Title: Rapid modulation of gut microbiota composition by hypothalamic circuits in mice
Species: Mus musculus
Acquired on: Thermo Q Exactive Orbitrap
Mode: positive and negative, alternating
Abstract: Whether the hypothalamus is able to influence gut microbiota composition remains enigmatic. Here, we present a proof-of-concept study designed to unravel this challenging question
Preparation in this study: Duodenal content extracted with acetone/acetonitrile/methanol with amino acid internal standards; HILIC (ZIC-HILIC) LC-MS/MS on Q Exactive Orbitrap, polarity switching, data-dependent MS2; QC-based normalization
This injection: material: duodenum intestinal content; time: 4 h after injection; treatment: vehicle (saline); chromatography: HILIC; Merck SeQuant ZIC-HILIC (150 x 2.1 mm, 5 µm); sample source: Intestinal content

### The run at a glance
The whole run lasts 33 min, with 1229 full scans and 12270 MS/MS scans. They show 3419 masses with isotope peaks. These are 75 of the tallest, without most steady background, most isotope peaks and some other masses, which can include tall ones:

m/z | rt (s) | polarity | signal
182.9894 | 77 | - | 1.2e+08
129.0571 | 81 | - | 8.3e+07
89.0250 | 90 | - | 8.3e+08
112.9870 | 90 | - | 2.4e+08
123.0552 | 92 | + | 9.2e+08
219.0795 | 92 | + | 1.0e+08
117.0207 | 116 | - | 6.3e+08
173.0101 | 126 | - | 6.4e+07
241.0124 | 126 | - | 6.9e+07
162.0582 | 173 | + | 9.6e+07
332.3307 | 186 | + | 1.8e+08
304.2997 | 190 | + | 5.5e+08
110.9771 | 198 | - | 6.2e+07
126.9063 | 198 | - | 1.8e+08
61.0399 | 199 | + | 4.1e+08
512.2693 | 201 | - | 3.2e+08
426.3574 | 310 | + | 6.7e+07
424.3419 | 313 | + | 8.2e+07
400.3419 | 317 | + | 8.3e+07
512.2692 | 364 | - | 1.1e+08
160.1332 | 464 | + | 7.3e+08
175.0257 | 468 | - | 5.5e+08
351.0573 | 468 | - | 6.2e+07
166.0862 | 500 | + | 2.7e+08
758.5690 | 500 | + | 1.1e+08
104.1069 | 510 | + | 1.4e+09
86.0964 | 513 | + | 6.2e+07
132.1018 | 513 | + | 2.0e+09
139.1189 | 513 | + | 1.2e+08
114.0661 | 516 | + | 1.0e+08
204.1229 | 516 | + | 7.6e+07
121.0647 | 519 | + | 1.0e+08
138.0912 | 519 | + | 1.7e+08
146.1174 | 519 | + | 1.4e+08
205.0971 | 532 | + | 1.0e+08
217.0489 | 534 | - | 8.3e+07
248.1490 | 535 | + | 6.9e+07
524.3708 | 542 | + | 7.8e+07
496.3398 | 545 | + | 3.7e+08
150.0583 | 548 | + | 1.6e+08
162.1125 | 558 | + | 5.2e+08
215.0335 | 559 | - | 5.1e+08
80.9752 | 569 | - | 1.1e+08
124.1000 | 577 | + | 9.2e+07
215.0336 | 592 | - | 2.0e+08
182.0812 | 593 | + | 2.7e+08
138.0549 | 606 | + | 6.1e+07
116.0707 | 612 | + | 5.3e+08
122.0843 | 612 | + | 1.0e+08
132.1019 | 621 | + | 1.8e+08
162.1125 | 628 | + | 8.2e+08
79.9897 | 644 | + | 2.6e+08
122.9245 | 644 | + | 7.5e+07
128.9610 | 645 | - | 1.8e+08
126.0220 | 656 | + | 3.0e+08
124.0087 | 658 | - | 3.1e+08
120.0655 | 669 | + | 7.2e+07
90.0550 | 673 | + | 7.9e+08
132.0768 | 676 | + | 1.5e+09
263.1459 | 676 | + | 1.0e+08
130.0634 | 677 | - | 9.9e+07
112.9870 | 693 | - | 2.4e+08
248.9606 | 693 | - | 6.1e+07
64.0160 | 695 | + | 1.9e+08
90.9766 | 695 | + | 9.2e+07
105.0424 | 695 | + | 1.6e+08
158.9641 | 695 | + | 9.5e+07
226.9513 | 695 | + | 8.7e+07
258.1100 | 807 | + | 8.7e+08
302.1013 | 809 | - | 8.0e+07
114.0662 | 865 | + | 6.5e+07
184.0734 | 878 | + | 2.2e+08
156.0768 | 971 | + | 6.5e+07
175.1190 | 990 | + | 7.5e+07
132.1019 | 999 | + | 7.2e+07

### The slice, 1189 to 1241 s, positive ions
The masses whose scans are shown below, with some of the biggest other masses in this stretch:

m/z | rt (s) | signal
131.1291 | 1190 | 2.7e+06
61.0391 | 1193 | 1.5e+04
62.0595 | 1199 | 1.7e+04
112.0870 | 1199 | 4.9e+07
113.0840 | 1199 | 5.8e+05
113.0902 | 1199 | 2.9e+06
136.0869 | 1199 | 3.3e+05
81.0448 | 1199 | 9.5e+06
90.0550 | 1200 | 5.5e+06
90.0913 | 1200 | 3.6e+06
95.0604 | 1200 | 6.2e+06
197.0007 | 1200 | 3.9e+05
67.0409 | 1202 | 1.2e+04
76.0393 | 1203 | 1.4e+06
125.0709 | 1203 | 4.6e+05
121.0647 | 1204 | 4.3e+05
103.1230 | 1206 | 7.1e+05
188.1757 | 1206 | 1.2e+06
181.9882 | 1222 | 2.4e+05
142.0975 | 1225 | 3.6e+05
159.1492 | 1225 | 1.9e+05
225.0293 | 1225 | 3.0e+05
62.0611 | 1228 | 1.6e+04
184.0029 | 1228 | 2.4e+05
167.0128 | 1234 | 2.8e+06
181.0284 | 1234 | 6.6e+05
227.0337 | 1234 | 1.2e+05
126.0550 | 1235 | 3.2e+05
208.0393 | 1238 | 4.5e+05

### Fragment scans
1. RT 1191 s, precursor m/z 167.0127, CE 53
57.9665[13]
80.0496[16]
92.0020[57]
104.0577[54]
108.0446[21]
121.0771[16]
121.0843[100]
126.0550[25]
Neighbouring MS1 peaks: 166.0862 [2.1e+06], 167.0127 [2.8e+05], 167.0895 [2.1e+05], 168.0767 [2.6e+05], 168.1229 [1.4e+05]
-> No annotation. The spectrum may be mixed.

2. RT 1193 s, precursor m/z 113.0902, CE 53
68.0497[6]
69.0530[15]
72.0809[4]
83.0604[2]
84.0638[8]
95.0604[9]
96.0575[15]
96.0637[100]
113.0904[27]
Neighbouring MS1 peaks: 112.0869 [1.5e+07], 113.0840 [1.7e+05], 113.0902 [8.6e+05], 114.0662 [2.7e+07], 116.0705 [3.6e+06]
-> Mass differences fit NH3 to 96.0637. Composition C5H10N3+; not identified further. The selected precursor is its M+1 isotope peak.

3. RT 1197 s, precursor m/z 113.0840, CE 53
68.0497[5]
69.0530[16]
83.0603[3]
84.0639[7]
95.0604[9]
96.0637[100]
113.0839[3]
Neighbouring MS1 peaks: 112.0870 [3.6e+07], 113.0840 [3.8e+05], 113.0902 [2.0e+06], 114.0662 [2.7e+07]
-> By mass alone: 68.0497 C4H6N+. The spectrum may be mixed.

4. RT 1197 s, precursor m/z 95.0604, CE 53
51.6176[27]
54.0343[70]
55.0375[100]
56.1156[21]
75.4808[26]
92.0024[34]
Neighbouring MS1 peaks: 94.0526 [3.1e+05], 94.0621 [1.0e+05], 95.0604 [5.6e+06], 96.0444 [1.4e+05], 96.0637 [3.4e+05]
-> Composition C5H7N2+; not identified further. May be an in-source fragment. Much of the strong signal is not assigned to this ion.

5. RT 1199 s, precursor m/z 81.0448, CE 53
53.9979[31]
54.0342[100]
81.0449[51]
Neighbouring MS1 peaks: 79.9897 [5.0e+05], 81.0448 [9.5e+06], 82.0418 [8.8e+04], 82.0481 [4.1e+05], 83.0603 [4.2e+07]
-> Mass differences fit HCN to 54.0342. Ion C4H5N2+, likely [M+H]+ of C4H4N2; structure open.
Structure candidates for C4H4N2 [M+H]+, most likely first:
Pyrimidine, c1cncnc1 0.29
Pyridazine, c1ccnnc1 0.07
Pyrazine, c1cnccn1 0.07
something else 0.57

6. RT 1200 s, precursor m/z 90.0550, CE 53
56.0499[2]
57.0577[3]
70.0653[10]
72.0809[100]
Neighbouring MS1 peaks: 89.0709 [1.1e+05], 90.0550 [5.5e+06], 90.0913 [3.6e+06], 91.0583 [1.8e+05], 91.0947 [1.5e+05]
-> Composition C3H8NO2+; not identified further. Much of the strong signal is not assigned to this ion.

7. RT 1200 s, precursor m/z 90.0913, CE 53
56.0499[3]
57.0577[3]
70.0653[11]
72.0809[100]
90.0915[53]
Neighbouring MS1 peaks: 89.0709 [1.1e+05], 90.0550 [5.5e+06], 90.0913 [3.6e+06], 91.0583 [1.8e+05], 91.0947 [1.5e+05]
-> Mass differences fit H2O to 72.0809. [M+H]+ of C4H11NO, probably Dimethylethanolamine, CN(C)CCO. Likely class: Organonitrogen compounds. The spectrum may be mixed.
Structure candidates for C4H11NO [M+H]+, most likely first:
Dimethylethanolamine, CN(C)CCO 0.77
something else 0.23

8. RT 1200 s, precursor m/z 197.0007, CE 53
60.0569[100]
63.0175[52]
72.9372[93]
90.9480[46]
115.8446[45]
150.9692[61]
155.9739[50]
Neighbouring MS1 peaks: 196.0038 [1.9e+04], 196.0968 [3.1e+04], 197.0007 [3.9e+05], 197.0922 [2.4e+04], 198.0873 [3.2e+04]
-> Likely inorganic or metal-containing ion.

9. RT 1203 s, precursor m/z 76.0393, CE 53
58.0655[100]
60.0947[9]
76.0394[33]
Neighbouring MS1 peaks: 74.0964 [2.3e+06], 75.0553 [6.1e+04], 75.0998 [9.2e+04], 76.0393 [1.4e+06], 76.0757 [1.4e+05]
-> Composition C2H6NO2+; not identified further. A better scan would help confirm this. Much of the strong signal is not assigned to this ion.

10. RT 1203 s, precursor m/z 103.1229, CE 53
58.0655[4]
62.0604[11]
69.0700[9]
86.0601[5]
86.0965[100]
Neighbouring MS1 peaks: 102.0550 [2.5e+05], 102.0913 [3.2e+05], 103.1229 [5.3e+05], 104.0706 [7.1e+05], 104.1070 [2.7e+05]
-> Mass differences fit NH3 to 86.0965. [M+H]+ of C5H14N2, probably Cadaverine, NCCCCCN.
Structure candidates for C5H14N2 [M+H]+, most likely first:
Cadaverine, NCCCCCN 0.74
something else 0.26

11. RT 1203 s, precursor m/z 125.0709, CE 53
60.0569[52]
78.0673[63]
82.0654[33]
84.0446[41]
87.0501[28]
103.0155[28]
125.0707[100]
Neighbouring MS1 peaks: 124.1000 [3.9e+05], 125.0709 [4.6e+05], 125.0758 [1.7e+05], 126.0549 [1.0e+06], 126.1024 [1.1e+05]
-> Mass differences fit HNCO to 82.0654. Composition C6H9N2O+; not identified further. A better scan would help confirm this.

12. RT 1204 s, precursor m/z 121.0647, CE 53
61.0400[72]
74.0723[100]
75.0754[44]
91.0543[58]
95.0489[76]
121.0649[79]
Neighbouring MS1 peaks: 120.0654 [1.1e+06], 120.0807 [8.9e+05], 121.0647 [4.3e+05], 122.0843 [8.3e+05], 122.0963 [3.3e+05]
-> Mass differences fit CH2O to 91.0543. Composition C8H9O+; not identified further. Much of the strong signal is not assigned to this ion.

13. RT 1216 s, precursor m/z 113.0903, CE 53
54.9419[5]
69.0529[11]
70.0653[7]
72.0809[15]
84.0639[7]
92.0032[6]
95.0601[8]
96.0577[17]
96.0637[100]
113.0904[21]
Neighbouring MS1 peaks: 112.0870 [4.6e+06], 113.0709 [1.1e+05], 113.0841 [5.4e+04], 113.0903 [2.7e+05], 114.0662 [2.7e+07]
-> Mass differences fit NH3 to 96.0637. Composition C5H10N3+; not identified further. The selected precursor is its M+1 isotope peak.

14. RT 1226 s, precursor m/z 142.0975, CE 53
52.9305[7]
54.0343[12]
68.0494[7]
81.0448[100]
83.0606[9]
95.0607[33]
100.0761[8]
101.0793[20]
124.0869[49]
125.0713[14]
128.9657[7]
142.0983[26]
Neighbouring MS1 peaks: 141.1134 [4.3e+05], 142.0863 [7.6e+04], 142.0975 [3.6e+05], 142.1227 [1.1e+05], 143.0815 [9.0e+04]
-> Level 2: Histidinol | C6H11N3O | [M+H]+ | NC(CO)Cc1cnc[nH]1

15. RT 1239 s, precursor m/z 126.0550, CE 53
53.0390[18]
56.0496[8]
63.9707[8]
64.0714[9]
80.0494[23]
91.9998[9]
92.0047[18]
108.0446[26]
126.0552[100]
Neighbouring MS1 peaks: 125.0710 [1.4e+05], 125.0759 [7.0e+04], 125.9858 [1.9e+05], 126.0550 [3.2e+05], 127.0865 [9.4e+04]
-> Ion C6H8NO2+, likely [M+H]+ of C6H7NO2; structure open.

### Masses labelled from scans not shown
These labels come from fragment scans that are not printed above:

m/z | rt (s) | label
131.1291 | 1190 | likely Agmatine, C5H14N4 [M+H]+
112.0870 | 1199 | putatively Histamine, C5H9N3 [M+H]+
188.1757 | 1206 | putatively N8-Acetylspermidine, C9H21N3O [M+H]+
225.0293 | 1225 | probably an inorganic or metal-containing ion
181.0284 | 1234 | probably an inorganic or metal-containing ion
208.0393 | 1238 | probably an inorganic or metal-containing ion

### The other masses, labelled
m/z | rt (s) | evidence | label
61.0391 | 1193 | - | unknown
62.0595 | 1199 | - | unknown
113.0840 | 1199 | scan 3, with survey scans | probably an isotope peak of 112.0870
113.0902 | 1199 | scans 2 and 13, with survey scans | probably an isotope peak of 112.0870
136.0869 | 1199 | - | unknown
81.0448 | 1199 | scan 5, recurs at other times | probably C4H4N2 [M+H]+ (perhaps background, or a peak's tail)
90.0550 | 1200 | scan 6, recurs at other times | probably C3H8NO2+ (the spectrum may be mixed) (perhaps background, or a peak's tail)
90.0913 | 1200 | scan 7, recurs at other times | likely Dimethylethanolamine, C4H11NO [M+H]+ (the spectrum may be mixed) (perhaps background, or a peak's tail)
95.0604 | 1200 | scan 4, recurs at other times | probably C5H7N2+ (the spectrum may be mixed) (perhaps background, or a peak's tail)
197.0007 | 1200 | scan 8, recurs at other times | probably an inorganic or metal-containing ion (perhaps background, or a peak's tail)
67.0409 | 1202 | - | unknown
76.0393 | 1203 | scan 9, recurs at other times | probably C2H6NO2+ (the spectrum may be mixed) (perhaps background, or a peak's tail)
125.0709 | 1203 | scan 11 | probably C6H9N2O+
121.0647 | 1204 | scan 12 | probably C8H9O+ (the spectrum may be mixed)
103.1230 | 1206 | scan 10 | likely Cadaverine, C5H14N2 [M+H]+
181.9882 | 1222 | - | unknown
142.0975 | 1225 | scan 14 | putatively Histidinol, C6H11N3O [M+H]+
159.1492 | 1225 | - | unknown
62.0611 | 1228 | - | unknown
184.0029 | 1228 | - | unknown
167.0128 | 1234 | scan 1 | unknown
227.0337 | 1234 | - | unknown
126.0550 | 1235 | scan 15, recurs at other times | probably C6H7NO2 [M+H]+ (perhaps background, or a peak's tail)